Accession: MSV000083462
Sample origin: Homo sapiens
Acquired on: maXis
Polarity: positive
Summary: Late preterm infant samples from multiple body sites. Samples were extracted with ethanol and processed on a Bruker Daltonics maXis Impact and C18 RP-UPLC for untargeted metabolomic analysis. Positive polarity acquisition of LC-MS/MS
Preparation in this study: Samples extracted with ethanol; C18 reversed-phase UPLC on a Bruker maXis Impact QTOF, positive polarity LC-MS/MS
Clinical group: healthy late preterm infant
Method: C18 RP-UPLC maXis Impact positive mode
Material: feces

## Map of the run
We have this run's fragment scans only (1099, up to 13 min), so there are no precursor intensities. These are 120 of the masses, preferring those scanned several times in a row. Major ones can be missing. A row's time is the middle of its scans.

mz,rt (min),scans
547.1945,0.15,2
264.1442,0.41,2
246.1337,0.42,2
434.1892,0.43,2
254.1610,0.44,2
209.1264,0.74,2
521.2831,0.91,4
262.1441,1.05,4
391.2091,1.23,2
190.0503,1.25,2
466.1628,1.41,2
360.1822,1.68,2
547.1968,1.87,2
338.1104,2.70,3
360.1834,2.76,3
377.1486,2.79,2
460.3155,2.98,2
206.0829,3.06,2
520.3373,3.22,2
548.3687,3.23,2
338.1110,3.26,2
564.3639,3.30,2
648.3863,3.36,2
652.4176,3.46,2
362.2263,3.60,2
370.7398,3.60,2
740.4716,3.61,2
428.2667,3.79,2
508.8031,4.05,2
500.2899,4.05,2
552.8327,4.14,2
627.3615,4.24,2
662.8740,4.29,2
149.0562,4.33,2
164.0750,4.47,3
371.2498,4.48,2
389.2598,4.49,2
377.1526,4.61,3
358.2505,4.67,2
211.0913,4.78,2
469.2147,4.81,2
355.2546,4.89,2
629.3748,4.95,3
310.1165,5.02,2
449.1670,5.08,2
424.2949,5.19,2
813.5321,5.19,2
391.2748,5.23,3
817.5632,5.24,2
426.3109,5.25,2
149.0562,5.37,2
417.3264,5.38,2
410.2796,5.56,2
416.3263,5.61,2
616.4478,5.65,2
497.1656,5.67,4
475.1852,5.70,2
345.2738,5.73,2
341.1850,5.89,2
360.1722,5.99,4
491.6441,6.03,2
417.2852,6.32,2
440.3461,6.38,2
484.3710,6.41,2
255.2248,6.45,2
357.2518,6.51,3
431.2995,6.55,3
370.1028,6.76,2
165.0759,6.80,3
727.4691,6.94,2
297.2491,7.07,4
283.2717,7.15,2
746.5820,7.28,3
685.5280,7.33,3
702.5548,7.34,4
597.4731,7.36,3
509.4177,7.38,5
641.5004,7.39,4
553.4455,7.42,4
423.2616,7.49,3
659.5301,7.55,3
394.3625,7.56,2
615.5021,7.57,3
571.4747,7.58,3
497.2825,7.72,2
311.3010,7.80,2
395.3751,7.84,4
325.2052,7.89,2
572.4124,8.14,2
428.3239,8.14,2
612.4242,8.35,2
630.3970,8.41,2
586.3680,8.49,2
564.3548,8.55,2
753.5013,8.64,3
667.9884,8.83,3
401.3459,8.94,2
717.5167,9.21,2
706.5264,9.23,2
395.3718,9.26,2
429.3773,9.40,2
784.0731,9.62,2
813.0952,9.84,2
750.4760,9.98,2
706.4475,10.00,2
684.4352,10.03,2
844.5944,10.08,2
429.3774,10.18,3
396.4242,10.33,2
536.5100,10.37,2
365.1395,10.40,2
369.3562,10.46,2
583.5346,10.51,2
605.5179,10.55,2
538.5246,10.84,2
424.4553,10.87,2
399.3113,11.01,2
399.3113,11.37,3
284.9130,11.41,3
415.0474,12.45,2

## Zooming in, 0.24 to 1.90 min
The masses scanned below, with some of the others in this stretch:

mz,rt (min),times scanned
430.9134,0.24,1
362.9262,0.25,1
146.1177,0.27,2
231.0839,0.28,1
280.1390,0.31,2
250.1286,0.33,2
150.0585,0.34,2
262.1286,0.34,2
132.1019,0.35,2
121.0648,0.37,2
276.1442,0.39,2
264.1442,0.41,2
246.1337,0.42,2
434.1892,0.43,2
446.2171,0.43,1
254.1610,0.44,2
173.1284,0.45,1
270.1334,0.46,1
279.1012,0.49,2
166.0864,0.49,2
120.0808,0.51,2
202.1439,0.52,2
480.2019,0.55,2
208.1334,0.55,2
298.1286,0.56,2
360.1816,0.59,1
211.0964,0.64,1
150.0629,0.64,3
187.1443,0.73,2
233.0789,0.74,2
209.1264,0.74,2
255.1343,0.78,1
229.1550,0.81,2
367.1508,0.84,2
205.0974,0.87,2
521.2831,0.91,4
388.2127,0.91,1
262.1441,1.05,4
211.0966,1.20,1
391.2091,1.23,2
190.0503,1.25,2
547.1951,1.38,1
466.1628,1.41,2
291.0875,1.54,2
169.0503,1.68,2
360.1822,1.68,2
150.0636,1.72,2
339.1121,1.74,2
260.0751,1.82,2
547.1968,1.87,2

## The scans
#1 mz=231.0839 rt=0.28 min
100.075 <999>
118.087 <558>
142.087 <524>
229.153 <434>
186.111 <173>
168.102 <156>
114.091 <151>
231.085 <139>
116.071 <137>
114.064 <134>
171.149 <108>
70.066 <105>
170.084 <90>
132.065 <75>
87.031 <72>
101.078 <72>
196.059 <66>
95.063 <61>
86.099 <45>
Fragments with one fitting formula: 95.063 C5H7N2+, 70.066 C4H8N+.

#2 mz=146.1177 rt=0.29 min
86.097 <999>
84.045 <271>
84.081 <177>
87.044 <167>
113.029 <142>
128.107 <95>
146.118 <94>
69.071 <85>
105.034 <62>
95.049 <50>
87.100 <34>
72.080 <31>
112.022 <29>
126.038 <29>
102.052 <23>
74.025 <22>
Ion formula C7H16NO2+; adduct and structure open. A better scan would help confirm this. Confidence 0.96.
Peak assignments: 69.071 C5H9+ loss of C2H7NO2; 84.045 C4H6NO+; 84.081 C5H10N+ loss of C2H6O2; 86.097 C5H12N+ loss of C2H4O2; 87.044 C4H7O2+ loss of C3H9N; 128.107 C7H14NO+ loss of H2O; 146.118 C7H16NO2+ (precursor)

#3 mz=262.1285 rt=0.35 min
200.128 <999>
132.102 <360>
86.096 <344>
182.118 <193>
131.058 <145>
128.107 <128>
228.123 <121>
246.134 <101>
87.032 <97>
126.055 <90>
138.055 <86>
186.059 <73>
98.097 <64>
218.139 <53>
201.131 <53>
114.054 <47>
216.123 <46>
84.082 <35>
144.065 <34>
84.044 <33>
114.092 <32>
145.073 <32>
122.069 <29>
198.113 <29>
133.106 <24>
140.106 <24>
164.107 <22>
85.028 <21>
Ion formula C11H20NO6+; adduct and structure open. A better scan would help confirm this. Confidence 0.92.
Peak assignments: 86.096 C5H12N+; 98.097 C6H12N+; 114.054 C5H8NO2+; 126.055 C6H8NO2+; 128.107 C7H14NO+; 132.102 C6H14NO2+; 138.055 C7H8NO2+; 182.118 C10H16NO2+ loss of CH4O4; 200.128 C10H18NO3+ loss of CH2O3; 216.123 C10H18NO4+ loss of CH2O2; 218.139 C10H20NO4+ loss of CO2

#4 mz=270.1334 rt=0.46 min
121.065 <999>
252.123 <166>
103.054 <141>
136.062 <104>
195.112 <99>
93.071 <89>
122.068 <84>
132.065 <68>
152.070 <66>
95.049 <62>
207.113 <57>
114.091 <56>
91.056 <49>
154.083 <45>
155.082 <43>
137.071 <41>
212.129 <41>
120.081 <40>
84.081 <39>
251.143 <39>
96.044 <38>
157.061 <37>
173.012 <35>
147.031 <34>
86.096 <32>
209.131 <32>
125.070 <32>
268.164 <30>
Tentative composition C13H20NO5+. A better scan would help confirm this. Confidence 0.62.
Peak assignments: 91.056 C7H7+; 93.071 C7H9+; 95.049 C6H7O+; 103.054 C8H7+; 114.091 C6H12NO+; 121.065 C8H9O+; 136.062 C4H10NO4+; 212.129 C11H18NO3+ loss of C2H2O2; 252.123 C13H18NO4+ loss of H2O

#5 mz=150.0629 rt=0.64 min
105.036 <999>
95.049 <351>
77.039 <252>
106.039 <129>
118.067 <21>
Tentative composition C9H9O2+. What was isolated is the M+1 isotope of that ion. Confidence 0.89.

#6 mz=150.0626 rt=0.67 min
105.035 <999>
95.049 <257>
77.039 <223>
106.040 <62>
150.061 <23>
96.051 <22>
Tentative composition C9H9O2+. What was isolated is the M+1 isotope of that ion. Confidence 0.85.

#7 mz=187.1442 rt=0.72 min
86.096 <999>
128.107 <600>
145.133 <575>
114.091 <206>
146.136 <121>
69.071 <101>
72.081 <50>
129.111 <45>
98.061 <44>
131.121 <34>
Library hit: N-(5-acetamidopentyl)acetamide; C9H18N2O2; [M+H]+; CC(=O)NCCCCCNC(C)=O.
Peak assignments: 69.071 C5H9+; 72.081 C4H10N+; 86.096 C5H12N+; 114.091 C6H12NO+ loss of C3H7NO; 128.107 C7H14NO+ loss of C2H5NO; 145.133 C7H17N2O+ loss of C2H2O

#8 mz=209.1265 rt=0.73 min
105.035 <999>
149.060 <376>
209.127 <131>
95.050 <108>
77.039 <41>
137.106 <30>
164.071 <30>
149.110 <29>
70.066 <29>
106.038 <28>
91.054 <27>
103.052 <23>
Appears at about the same time as scan 7, and together they fit one molecule, C9H18N2O2, as [M+H]+ there and [M+Na]+ here. Best structure, with high confidence: N-(5-acetamidopentyl)acetamide, CC(=O)NCCCCCNC(C)=O (C9H18N2O2, [M+Na]+). Another ion of the same compound would help confirm this. Confidence 0.91.
Peak assignments: 77.039 C6H5+; 95.050 C6H7O+; 105.035 C7H5O+; 209.127 C9H18N2NaO2+ (precursor)

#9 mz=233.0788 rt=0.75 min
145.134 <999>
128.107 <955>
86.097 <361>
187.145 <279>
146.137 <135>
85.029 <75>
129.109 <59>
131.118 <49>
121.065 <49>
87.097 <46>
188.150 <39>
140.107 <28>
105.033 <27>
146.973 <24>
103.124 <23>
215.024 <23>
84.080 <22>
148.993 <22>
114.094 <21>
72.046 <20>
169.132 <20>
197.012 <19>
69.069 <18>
Fragments with one fitting formula: 86.097 C5H12N+. Commonly read as 86.097 (leucine or isoleucine immonium), though other structures fit. Tentative formulas, best first: C9H17N2OS2+ 0.16.

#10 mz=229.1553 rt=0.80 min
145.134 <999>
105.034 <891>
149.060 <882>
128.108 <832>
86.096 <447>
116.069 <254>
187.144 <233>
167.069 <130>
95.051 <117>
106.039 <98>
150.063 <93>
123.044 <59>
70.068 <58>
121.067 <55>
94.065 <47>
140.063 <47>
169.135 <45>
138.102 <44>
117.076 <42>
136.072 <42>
Tentative composition C11H21N2O3+. Confidence 0.60.
Peak assignments: 86.096 C5H12N+; 94.065 C6H8N+; 95.051 C6H7O+; 105.034 C7H5O+; 121.067 C8H9O+; 123.044 C7H7O2+; 128.108 C7H14NO+; 145.134 C7H17N2O+ loss of C4H4O2; 169.135 C9H17N2O+ loss of C2H4O2; 187.144 C9H19N2O2+ loss of C2H2O

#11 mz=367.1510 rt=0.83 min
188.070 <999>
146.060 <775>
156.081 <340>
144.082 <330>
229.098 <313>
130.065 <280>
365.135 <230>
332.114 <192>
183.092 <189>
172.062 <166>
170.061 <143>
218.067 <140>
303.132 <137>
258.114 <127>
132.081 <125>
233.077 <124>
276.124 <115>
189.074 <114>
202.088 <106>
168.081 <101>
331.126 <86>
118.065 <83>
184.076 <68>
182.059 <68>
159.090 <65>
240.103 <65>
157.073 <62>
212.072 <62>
Tentative: 1-beta-D-Glucopyranosyl-L-tryptophan (C17H22N2O7, [M+H]+), C(c1cn(C2OC(CO)C(O)C(O)C2O)c2ccccc12)C(N)C(=O)O, or a close isomer.
Peak assignments: 118.065 C8H8N+; 130.065 C9H8N+; 132.081 C9H10N+; 144.082 C10H10N+; 146.060 C9H8NO+; 156.081 C11H10N+; 168.081 C12H10N+; 170.061 C11H8NO+; 172.062 C7H10NO4+; 183.092 C12H11N2+; 184.076 C12H10NO+; 188.070 C11H10NO2+; 202.088 C12H12NO2+; 218.067 C8H12NO6+; 229.098 C13H13N2O2+; 240.103 C15H14NO2+; 258.114 C15H16NO3+; 276.124 C15H18NO4+ loss of C2H5NO3; 332.114 C17H18NO6+ loss of H2O + NH3

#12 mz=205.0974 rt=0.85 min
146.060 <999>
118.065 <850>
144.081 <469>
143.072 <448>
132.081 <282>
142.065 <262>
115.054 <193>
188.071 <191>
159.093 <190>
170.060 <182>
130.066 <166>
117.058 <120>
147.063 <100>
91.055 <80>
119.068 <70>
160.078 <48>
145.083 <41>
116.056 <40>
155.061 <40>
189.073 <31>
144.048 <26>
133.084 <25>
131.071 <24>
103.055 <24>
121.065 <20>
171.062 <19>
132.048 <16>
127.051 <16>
C11H12N2O2, seen as [M+H]+. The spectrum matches Tryptophan, NC(Cc1c[nH]c2ccccc12)C(=O)O (MSI level 2).
Peak assignments: 91.055 C7H7+; 115.054 C9H7+ loss of C2H6N2O2; 118.065 C8H8N+ loss of C3H5NO2; 127.051 C5H7N2O2+ loss of C6H6; 130.066 C9H8N+ indolylmethyl (quinolinium); 132.081 C9H10N+ loss of C2H3NO2; 142.065 C10H8N+ loss of CH5NO2; 144.081 C10H10N+ loss of CH3NO2; 146.060 C9H8NO+ loss of C2H5NO; 159.093 C10H11N2+ tryptophan immonium; 170.060 C11H8NO+ loss of H2O + NH3; 188.071 C11H10NO2+ loss of NH3

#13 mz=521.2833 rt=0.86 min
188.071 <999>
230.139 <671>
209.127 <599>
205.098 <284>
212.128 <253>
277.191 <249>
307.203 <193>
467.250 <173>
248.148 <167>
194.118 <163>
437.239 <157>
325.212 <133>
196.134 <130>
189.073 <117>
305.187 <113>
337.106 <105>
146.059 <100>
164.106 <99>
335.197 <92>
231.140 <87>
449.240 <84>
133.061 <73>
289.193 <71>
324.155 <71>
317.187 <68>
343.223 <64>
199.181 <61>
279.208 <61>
Likely formula C22H40N4O10 ([M+H]+, ion C22H41N4O10+). A better scan would help confirm this. Confidence 0.82.
Peak assignments: 133.061 C4H9N2O3+; 194.118 C11H16NO2+; 196.134 C11H18NO2+; 199.181 C11H23N2O+; 205.098 C11H13N2O2+; 209.127 C6H17N4O4+; 248.148 C11H22NO5+; 279.208 C16H27N2O2+; 305.187 C12H25N4O5+; 317.187 C13H25N4O5+; 335.197 C13H27N4O6+

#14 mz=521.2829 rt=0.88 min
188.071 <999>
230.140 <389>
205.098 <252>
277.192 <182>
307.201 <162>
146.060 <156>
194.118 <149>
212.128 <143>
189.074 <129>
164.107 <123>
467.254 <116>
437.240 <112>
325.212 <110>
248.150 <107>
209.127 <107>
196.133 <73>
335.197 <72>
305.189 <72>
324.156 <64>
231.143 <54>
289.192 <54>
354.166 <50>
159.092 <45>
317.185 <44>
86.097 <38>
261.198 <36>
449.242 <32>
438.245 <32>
Likely formula C22H40N4O10 ([M+H]+, ion C22H41N4O10+). A better scan would help confirm this. Confidence 0.84.
Peak assignments: 146.060 C9H8NO+; 159.092 C10H11N2+; 188.071 C11H10NO2+; 194.118 C11H16NO2+; 205.098 C11H13N2O2+; 209.127 C6H17N4O4+; 230.140 C11H20NO4+; 248.150 C11H22NO5+; 317.185 C13H25N4O5+; 335.197 C13H27N4O6+; 467.254 C22H35N4O7+ loss of 3 H2O

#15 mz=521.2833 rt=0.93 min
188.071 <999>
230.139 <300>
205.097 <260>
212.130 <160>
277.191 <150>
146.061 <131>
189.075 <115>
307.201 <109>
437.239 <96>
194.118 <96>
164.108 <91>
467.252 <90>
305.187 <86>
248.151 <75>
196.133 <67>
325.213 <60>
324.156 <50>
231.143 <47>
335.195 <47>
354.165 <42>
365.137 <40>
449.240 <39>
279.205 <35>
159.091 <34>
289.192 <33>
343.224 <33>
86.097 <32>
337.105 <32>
Likely formula C22H40N4O10 ([M+H]+, ion C22H41N4O10+). Confidence 0.83. Likely class: Carboxylic acids and derivatives. A better scan would help confirm this.
Peak assignments: 146.061 C9H8NO+; 164.108 C10H14NO+; 188.071 C11H10NO2+; 194.118 C11H16NO2+; 205.097 C11H13N2O2+; 212.130 C11H18NO3+; 230.139 C11H20NO4+; 248.151 C11H22NO5+; 305.187 C12H25N4O5+; 335.195 C13H27N4O6+; 467.252 C22H35N4O7+ loss of 3 H2O

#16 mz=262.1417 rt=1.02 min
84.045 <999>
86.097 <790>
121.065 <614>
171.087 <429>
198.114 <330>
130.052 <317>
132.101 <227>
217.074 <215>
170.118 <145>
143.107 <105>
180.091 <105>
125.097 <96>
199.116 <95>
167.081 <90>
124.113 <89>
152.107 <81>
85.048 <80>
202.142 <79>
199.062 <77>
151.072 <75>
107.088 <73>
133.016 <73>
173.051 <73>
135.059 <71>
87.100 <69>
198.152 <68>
Fragments with one fitting formula: 86.097 C5H12N+. Commonly read as 86.097 (leucine or isoleucine immonium), though other structures fit. Tentative formulas, best first: C10H20N3O5+ 0.11.

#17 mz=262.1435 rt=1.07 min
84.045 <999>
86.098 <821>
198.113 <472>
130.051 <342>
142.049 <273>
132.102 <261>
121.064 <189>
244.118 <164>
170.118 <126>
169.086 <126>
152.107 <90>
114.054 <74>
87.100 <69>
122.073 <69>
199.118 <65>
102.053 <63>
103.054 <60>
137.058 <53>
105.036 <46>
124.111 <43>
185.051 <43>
Fragments with one fitting formula: 86.098 C5H12N+. Commonly read as 86.098 (leucine or isoleucine immonium), though other structures fit. Tentative formulas, best first: C15H20NO3+ 0.29.

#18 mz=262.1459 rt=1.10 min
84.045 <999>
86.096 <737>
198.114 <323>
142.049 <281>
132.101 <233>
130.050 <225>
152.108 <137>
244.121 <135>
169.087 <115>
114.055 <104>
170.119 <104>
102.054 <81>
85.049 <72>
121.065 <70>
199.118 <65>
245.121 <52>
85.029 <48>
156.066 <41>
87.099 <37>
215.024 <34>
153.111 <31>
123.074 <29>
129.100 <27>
Tentative formulas, best first: C15H20NO3+ 0.86. If C15H20NO3+: assigned ions: 245.121 C15H17O3+, 198.114 C10H16NO3+, 170.119 C9H16NO2+, 169.087 C9H13O3+, 156.066 C7H10NO3+, 152.108 C9H14NO+, 121.065 C8H9O+, 85.029 C4H5O2+.

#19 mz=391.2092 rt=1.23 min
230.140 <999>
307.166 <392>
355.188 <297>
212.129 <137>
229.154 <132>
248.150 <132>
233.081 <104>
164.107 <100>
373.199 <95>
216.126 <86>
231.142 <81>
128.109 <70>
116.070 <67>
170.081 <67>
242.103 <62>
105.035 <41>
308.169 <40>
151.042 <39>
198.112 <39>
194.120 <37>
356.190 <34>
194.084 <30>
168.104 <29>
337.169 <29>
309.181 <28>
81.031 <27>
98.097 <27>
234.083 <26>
Likely formula C17H30N2O8 ([M+H]+, ion C17H31N2O8+). Confidence 0.92.
Structure candidates for C17H30N2O8 [M+H]+, most likely first: CC(C)CC(NCC(=O)C(O)C(O)C(O)CO)C(=O)N1CCCC1C(=O)O (in silico) (0.17); CCC(C)C(NCC(=O)C(O)C(O)C(O)CO)C(=O)N1CCCC1C(=O)O (in silico) (0.03); none of these (0.80)
Peak assignments: 105.035 C7H5O+; 116.070 C5H10NO2+; 128.109 C7H14NO+; 164.107 C10H14NO+; 170.081 C8H12NO3+; 212.129 C11H18NO3+; 216.126 C10H18NO4+; 229.154 C11H21N2O3+; 230.140 C11H20NO4+; 242.103 C11H16NO5+; 248.150 C11H22NO5+; 307.166 C16H23N2O4+; 355.188 C17H27N2O6+ loss of 2 H2O; 373.199 C17H29N2O7+ loss of H2O

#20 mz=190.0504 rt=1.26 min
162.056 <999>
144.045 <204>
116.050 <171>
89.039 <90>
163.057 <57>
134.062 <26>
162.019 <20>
Kynurenic acid, C10H7NO3, [M+H]+, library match (level 2). SMILES OC(=O)c1cc(=O)c2ccccc2[nH]1 The spectrum does not separate it from 1-oxo-1,2-dihydroisoquinoline-3-carboxylic acid (O=C(O)c1cc2ccccc2c(=O)[nH]1).
Peak assignments: 89.039 C7H5+; 116.050 C8H6N+ loss of C2H2O3; 134.062 C8H8NO+ loss of C2O2; 144.045 C9H6NO+ loss of CH2O2; 162.056 C9H8NO2+ loss of CO

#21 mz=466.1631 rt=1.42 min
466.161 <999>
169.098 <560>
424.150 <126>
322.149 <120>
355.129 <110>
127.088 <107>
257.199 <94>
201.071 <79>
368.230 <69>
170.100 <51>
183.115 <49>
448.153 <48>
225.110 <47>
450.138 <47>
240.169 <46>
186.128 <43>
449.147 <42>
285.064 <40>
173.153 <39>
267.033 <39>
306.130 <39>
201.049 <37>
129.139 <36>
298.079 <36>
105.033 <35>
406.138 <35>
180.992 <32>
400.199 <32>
Mass differences fit C2H2O to 424.150. Fragments with one fitting formula: 129.139 C7H17N2+.

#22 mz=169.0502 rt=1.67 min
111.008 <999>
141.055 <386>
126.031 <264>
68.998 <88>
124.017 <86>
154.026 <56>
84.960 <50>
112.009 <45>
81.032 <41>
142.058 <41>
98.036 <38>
Tentatively 2,6-Dimethoxyquinone, COC1=CC(=O)C=C(OC)C1=O (C8H8O4, [M+H]+). Confidence 0.60.
Structure candidates for C8H8O4 [M+H]+, most likely first: 2,6-Dimethoxyquinone, COC1=CC(=O)C=C(OC)C1=O (0.60); 2,5-Dimethoxy-1,4-benzoquinone, COC1=CC(=O)C(OC)=CC1=O (0.14); 4,5-dimethoxycyclohexa-3,5-diene-1,2-dione, COC1=CC(=O)C(=O)C=C1OC (0.05); 3,5-dimethoxycyclohexa-3,5-diene-1,2-dione, COC1=CC(=O)C(=O)C(OC)=C1 (0.04); none of these (0.17)
Peak assignments: 68.998 C3HO2+; 81.032 C5H5O+ loss of C3H4O3; 111.008 C5H3O3+ loss of C3H6O; 141.055 C7H9O3+ loss of CO

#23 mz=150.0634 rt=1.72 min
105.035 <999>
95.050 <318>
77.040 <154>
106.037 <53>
Ion formula C9H9O2+; adduct and structure open. What was isolated is the M+1 isotope of that ion. Confidence 0.96.

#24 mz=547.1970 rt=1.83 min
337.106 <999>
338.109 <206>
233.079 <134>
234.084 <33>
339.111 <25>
Tentative formulas, best first: C26H31N2O11+ 0.09.

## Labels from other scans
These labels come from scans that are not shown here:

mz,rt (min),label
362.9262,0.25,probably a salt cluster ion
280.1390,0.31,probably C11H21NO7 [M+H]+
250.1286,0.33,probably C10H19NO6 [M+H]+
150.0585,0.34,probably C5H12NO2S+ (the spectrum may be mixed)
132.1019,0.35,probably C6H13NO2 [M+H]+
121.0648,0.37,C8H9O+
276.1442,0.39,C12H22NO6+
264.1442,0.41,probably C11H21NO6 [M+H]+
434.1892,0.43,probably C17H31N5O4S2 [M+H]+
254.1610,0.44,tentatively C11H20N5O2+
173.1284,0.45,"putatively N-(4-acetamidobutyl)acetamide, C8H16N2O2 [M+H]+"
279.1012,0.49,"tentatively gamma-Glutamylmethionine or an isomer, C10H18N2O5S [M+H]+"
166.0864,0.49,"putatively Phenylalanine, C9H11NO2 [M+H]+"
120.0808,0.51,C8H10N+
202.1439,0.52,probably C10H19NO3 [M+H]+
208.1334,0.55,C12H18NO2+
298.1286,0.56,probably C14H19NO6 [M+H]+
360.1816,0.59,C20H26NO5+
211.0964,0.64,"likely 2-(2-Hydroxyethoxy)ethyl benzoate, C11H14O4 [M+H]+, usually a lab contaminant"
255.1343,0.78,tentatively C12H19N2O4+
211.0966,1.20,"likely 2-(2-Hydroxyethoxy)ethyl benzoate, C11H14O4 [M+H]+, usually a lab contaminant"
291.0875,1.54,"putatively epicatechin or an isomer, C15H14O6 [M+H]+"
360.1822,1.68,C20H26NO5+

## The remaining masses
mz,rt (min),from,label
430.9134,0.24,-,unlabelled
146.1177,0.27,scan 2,probably C7H16NO2+
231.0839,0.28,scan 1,unlabelled
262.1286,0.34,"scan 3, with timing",probably [M+H-H2O]+ of the molecule that gives 280.1390 (C11H21NO7)
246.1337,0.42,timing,probably [M+H-H2O]+ of the molecule that gives 264.1442 (C11H21NO6)
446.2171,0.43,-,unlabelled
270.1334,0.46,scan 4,tentatively C13H20NO5+
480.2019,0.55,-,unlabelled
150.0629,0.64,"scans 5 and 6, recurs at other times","perhaps an isotope peak of C9H9O2+ (perhaps background, or a peak's tail)"
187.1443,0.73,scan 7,"putatively N-(5-acetamidopentyl)acetamide, C9H18N2O2 [M+H]+"
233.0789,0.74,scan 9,unlabelled
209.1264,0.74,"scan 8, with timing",probably [M+Na]+ of the molecule that gives 187.1443 (putatively N-(5-acetamidopentyl)acetamide)
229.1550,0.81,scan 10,tentatively C11H21N2O3+
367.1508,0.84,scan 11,"tentatively 1-beta-D-Glucopyranosyl-L-tryptophan or an isomer, C17H22N2O7 [M+H]+"
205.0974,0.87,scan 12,"putatively Tryptophan, C11H12N2O2 [M+H]+"
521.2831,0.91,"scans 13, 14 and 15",probably C22H40N4O10 [M+H]+
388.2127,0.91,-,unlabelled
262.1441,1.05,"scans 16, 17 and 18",unlabelled
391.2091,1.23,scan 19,probably C17H30N2O8 [M+H]+
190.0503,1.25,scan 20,"putatively Kynurenic acid or an isomer, C10H7NO3 [M+H]+"
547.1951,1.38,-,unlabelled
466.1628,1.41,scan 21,unlabelled
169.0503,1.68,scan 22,"tentatively 2,6-Dimethoxyquinone, C8H8O4 [M+H]+"
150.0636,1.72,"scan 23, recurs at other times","perhaps an isotope peak of C9H9O2+ (perhaps background, or a peak's tail)"
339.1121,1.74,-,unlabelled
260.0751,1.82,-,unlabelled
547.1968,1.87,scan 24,unlabelled

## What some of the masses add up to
- At 0.31 min, 2 masses probably come from one molecule, C11H21NO7: 280.1390 [M+H]+ and 262.1286 [M+H-H2O]+.
- At 0.41 min, 2 masses probably come from one molecule, C11H21NO6: 264.1442 [M+H]+ and 246.1337 [M+H-H2O]+.
- At 0.73 min, 2 masses probably come from one molecule, putatively N-(5-acetamidopentyl)acetamide (C9H18N2O2): 187.1443 [M+H]+ and 209.1264 [M+Na]+.